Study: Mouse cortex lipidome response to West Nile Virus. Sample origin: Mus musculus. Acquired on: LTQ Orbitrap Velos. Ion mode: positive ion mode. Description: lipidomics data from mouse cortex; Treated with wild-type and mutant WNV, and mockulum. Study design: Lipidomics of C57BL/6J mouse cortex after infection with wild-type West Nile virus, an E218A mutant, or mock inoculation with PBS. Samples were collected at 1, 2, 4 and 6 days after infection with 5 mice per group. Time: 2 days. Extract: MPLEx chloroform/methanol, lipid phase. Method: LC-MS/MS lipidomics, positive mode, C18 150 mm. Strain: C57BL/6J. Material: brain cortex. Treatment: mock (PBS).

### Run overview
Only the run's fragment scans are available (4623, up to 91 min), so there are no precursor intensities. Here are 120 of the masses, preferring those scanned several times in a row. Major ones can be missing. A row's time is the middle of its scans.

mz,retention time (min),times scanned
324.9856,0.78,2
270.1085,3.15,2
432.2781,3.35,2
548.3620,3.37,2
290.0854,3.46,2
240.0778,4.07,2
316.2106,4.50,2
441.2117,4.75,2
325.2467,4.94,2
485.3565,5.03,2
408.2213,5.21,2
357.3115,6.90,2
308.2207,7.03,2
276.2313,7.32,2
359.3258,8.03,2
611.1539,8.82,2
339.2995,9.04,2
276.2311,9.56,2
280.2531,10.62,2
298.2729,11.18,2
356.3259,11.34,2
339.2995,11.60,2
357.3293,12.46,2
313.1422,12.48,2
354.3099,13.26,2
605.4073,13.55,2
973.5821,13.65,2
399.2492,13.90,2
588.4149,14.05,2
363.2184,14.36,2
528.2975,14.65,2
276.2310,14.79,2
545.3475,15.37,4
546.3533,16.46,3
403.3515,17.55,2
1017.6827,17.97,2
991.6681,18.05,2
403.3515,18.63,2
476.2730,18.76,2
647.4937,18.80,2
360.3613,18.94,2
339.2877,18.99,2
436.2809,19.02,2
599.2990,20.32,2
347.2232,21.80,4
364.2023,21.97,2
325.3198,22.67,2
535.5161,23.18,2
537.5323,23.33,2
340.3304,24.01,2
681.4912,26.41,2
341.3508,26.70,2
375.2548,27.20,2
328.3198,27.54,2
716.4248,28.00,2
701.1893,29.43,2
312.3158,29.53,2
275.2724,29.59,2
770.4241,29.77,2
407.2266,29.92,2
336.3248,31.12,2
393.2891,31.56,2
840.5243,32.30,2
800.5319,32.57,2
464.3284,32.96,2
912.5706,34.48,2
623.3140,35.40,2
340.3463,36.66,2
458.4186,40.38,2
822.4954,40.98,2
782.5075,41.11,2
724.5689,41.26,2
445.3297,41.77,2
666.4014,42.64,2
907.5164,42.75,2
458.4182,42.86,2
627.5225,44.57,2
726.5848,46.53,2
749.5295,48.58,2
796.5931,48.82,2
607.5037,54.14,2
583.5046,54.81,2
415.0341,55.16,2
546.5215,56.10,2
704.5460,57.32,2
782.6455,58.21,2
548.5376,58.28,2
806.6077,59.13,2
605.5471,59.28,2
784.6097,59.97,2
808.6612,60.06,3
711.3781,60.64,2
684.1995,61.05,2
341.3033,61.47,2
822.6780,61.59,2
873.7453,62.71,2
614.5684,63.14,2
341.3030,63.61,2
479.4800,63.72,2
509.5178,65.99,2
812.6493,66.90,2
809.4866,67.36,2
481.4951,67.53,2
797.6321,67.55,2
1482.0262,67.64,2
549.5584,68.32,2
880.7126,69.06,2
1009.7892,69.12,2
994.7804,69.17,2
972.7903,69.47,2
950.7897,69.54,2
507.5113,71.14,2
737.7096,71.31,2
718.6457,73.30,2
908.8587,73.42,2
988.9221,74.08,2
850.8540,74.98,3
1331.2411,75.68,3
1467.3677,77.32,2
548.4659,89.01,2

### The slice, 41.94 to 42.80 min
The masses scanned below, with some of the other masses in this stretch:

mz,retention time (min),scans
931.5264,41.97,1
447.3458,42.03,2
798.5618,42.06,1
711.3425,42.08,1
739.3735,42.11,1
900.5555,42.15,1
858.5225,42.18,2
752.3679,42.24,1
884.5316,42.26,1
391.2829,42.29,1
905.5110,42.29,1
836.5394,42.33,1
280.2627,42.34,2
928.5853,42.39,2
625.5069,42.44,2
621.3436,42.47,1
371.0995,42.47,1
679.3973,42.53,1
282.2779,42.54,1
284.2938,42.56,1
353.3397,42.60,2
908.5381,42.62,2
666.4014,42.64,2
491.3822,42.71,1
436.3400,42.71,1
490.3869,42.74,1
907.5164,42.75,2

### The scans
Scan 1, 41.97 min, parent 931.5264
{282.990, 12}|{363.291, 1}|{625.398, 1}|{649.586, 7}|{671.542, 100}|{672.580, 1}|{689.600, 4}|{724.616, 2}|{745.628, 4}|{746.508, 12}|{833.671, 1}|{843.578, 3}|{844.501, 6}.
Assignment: Composition C49H81NaO13P+; not identified further. This scan alone may not settle the call.

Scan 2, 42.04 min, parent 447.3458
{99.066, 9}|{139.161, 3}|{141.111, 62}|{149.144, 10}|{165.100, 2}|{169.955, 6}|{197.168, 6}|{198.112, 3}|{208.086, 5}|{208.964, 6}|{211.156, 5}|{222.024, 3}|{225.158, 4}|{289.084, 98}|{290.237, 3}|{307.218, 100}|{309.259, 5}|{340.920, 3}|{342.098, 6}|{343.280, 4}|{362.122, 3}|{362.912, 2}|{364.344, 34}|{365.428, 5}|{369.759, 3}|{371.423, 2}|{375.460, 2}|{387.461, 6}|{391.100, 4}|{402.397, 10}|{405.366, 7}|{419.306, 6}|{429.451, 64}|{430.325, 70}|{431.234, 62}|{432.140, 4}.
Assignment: Ion formula probably C28H47O4+. This scan alone may not settle the call. Some main peaks are unassigned, so the spectrum may be mixed.

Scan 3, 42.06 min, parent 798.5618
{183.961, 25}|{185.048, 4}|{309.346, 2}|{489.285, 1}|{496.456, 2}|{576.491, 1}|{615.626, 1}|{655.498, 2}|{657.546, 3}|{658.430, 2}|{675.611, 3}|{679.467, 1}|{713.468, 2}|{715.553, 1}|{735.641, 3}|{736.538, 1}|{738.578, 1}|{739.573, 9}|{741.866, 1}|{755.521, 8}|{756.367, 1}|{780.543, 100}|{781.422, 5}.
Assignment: Ion formula probably C44H81NO9P+. This scan alone may not settle the call.

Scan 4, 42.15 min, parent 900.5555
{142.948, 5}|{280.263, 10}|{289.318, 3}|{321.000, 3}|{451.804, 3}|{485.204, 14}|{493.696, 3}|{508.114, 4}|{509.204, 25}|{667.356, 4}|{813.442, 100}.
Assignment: Ion formula probably C47H83NO13P+. This ion alone may not settle the call.

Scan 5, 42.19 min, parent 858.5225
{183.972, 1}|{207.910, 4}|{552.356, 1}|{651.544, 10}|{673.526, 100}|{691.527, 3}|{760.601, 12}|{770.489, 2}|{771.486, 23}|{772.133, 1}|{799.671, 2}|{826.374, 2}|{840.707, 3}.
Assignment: C48H77NO10P+; most likely C48H76NO10P as [M+H]+. No structure assigned. Likely class: Glycerophospholipids.

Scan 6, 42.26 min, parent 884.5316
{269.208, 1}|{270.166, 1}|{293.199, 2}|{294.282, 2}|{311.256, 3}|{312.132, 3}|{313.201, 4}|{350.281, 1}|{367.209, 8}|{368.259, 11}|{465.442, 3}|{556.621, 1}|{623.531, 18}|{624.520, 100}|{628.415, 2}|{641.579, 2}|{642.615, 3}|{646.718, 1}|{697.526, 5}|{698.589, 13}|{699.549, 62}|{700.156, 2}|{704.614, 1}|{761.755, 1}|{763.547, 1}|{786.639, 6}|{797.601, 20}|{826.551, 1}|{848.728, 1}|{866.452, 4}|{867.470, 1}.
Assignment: Ion formula probably C47H80O13P+. What was isolated is the M+1 isotope of that ion.

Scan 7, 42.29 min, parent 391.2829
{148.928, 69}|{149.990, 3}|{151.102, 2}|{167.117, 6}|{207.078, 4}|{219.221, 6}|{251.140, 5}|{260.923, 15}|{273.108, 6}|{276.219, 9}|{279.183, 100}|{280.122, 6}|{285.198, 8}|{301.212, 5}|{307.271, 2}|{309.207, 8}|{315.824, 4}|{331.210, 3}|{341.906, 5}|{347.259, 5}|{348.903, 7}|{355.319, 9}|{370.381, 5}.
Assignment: Ion formula probably C24H39O4+. This scan alone may not settle the call. Some main peaks are unassigned, so the spectrum may be mixed.

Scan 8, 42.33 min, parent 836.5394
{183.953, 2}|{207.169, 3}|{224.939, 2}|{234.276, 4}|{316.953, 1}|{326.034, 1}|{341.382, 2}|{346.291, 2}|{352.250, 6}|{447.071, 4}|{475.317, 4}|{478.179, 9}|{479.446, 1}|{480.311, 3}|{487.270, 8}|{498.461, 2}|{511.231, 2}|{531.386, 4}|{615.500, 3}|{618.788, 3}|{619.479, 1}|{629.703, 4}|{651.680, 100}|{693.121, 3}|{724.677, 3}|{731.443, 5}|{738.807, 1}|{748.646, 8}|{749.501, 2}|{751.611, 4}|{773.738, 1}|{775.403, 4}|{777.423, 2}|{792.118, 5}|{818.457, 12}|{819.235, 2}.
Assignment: Ion formula probably C46H79NO10P+. Some main peaks are unassigned, so the spectrum may be mixed.

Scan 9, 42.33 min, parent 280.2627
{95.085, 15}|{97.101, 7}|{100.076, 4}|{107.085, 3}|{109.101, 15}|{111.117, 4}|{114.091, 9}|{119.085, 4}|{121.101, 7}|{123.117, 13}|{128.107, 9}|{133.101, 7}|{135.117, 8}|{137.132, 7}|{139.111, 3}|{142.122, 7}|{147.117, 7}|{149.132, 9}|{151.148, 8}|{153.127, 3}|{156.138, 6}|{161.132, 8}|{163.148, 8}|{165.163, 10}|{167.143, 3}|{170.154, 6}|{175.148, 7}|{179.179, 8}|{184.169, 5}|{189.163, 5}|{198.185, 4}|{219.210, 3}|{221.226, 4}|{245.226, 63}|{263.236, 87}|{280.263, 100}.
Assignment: A weak lead: FA 18:2 amide, C18H33NO, [M+H]+.
Peak formulas, by exact mass: m/z 95.085 C7H11+; m/z 97.101 C7H13+; m/z 100.076 C5H10NO+; m/z 109.101 C8H13+; m/z 111.117 C8H15+; m/z 114.091 C6H12NO+; m/z 119.085 C9H11+; m/z 121.101 C9H13+; m/z 123.117 C9H15+; m/z 128.107 C7H14NO+; m/z 133.101 C10H13+; m/z 135.117 C10H15+; m/z 137.132 C10H17+; m/z 142.122 C8H16NO+; m/z 147.117 C11H15+; m/z 149.132 C11H17+; m/z 151.148 C11H19+; m/z 156.138 C9H18NO+; m/z 163.148 C12H19+; m/z 165.163 C12H21+; m/z 170.154 C10H20NO+; m/z 179.179 C13H23+; m/z 184.169 C11H22NO+ (loss of C7H12); m/z 198.185 C12H24NO+ (loss of C6H10); m/z 221.226 C16H29+ (loss of C2H5NO); m/z 245.226 C18H29+ (loss of H2O + NH3); m/z 263.236 C18H31O+ (loss of NH3); m/z 280.263 precursor

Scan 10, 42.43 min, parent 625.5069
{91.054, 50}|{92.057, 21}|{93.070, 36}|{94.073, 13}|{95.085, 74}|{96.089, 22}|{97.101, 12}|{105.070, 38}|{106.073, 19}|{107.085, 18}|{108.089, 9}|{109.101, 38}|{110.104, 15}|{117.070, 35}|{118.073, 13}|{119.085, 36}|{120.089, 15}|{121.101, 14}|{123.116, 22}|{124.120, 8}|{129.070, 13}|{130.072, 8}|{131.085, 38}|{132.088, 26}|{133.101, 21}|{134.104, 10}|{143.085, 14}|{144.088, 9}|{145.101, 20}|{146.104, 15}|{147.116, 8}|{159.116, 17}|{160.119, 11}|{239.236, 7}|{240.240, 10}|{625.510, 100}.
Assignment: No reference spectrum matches. No confident formula. By mass alone: 159.116 C12H15+, 147.116 C11H15+, 145.101 C11H13+, 143.085 C11H11+, 133.101 C10H13+, 131.085 C10H11+, 129.070 C10H9+, 123.116 C9H15+, 121.101 C9H13+, 119.085 C9H11+, 117.070 C9H9+, 109.101 C8H13+, 107.085 C8H11+, 105.070 C8H9+, 97.101 C7H13+, 95.085 C7H11+, 93.070 C7H9+, 91.054 C7H7+.

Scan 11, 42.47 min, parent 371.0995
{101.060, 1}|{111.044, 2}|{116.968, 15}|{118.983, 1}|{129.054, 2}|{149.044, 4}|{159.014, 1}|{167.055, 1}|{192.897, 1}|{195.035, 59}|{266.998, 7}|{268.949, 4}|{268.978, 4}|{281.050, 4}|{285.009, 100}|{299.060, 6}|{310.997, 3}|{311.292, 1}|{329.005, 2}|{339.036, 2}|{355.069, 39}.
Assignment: Reads as siloxane background ion.

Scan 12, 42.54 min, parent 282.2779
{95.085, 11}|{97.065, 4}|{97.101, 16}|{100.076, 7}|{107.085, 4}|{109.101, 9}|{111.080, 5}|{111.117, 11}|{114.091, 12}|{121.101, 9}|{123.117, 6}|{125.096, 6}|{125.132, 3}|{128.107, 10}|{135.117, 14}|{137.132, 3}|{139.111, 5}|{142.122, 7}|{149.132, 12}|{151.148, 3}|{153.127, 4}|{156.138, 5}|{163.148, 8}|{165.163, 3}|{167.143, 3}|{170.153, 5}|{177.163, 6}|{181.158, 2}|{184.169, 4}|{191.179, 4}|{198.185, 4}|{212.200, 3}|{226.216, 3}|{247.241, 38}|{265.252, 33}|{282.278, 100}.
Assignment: A weak lead: FA 18:1 amide, C18H35NO, [M+H]+.
Peak formulas, by exact mass: m/z 95.085 C7H11+; m/z 97.065 C6H9O+; m/z 97.101 C7H13+; m/z 100.076 C5H10NO+; m/z 107.085 C8H11+; m/z 109.101 C8H13+; m/z 111.080 C7H11O+; m/z 111.117 C8H15+; m/z 114.091 C6H12NO+; m/z 121.101 C9H13+; m/z 123.117 C9H15+; m/z 125.096 C8H13O+; m/z 125.132 C9H17+; m/z 128.107 C7H14NO+; m/z 135.117 C10H15+; m/z 137.132 C10H17+; m/z 139.111 C9H15O+; m/z 142.122 C8H16NO+; m/z 149.132 C11H17+; m/z 151.148 C11H19+; m/z 153.127 C10H17O+; m/z 156.138 C9H18NO+; m/z 165.163 C12H21+; m/z 167.143 C11H19O+; m/z 170.153 C10H20NO+; m/z 181.158 C12H21O+; m/z 184.169 C11H22NO+ (loss of C7H14); m/z 198.185 C12H24NO+ (loss of C6H12); m/z 212.200 C13H26NO+ (loss of C5H10); m/z 226.216 C14H28NO+ (loss of C4H8); m/z 247.241 C18H31+ (loss of H2O + NH3); m/z 265.252 C18H33O+ (loss of NH3); m/z 282.278 precursor

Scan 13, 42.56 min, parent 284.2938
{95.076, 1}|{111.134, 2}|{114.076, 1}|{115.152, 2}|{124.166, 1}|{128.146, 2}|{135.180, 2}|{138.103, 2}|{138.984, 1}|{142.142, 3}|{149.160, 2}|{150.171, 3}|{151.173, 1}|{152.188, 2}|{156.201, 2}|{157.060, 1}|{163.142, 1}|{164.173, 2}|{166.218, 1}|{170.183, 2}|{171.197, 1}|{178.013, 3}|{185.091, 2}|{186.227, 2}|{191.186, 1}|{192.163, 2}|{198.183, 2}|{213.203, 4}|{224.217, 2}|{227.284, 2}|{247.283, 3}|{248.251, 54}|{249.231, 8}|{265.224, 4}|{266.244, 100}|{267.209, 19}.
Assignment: Ion formula probably C18H38NO+.

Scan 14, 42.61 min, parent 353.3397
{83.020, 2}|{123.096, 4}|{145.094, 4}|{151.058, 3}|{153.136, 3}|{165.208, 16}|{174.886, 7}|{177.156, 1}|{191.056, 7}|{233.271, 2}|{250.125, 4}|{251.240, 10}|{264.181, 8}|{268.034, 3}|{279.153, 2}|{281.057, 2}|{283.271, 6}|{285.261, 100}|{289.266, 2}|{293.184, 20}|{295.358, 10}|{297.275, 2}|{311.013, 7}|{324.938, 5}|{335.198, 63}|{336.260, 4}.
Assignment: Composition C23H45O2+; not identified further. This scan alone may not settle the call. Some main peaks are unassigned, so the spectrum may be mixed.

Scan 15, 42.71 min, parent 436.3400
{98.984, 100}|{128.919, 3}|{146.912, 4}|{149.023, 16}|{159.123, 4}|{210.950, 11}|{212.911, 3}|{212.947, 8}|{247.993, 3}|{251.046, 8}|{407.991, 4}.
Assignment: Ion formula probably C26H46NO4+. Some main peaks are unassigned, so the spectrum may be mixed.

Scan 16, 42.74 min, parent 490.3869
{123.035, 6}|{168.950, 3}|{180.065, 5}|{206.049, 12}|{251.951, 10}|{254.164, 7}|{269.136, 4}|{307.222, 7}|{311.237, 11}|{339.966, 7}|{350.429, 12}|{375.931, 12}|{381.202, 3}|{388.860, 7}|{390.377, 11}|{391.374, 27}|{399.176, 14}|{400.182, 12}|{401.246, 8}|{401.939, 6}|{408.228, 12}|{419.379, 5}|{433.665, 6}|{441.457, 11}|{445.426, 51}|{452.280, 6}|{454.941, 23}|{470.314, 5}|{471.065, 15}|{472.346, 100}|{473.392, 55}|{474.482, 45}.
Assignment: Ion formula probably C30H52NO4+.

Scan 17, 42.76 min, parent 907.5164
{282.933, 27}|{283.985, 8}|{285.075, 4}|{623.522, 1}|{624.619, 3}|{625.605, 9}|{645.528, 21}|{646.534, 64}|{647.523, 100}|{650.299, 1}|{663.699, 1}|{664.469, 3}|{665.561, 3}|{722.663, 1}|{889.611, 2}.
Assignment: Probably PI 38:6, C47H79O13P, as [M+Na]+. What was isolated is the M+2 isotope of that ion.

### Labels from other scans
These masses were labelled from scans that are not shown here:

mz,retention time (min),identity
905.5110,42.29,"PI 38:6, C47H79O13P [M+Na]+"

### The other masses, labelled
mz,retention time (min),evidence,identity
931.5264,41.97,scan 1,probably C49H81NaO13P+
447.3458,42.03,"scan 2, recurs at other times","tentatively C28H47O4+ (the spectrum may be mixed) (perhaps background, or a peak's tail)"
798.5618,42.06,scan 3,tentatively C44H81NO9P+
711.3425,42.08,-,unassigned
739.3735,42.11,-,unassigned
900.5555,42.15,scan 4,tentatively C47H83NO13P+
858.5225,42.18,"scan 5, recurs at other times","probably C48H76NO10P [M+H]+ (perhaps background, or a peak's tail)"
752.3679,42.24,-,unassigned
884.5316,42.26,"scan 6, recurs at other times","perhaps an isotope peak of C47H80O13P+ (perhaps background, or a peak's tail)"
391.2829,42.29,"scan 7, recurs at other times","tentatively C24H39O4+ (the spectrum may be mixed) (perhaps background, or a peak's tail)"
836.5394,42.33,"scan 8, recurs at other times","tentatively C46H79NO10P+ (the spectrum may be mixed) (perhaps background, or a peak's tail)"
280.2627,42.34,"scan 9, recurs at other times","tentatively FA 18:2 amide, C18H33NO [M+H]+ (perhaps background, or a peak's tail)"
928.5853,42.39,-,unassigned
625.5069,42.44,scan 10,unassigned
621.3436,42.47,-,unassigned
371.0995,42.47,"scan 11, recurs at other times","probably a siloxane background ion (perhaps background, or a peak's tail)"
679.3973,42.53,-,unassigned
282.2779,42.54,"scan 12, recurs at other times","tentatively FA 18:1 amide, C18H35NO [M+H]+, usually a lab contaminant (perhaps background, or a peak's tail)"
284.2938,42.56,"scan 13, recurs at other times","tentatively C18H38NO+ (perhaps background, or a peak's tail)"
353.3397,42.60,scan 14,probably C23H45O2+ (the spectrum may be mixed)
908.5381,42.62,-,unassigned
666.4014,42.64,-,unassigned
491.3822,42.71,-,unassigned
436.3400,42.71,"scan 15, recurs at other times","tentatively C26H46NO4+ (the spectrum may be mixed) (perhaps background, or a peak's tail)"
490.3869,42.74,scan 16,tentatively C30H52NO4+
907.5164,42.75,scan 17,perhaps an isotope peak of C47H79NaO13P+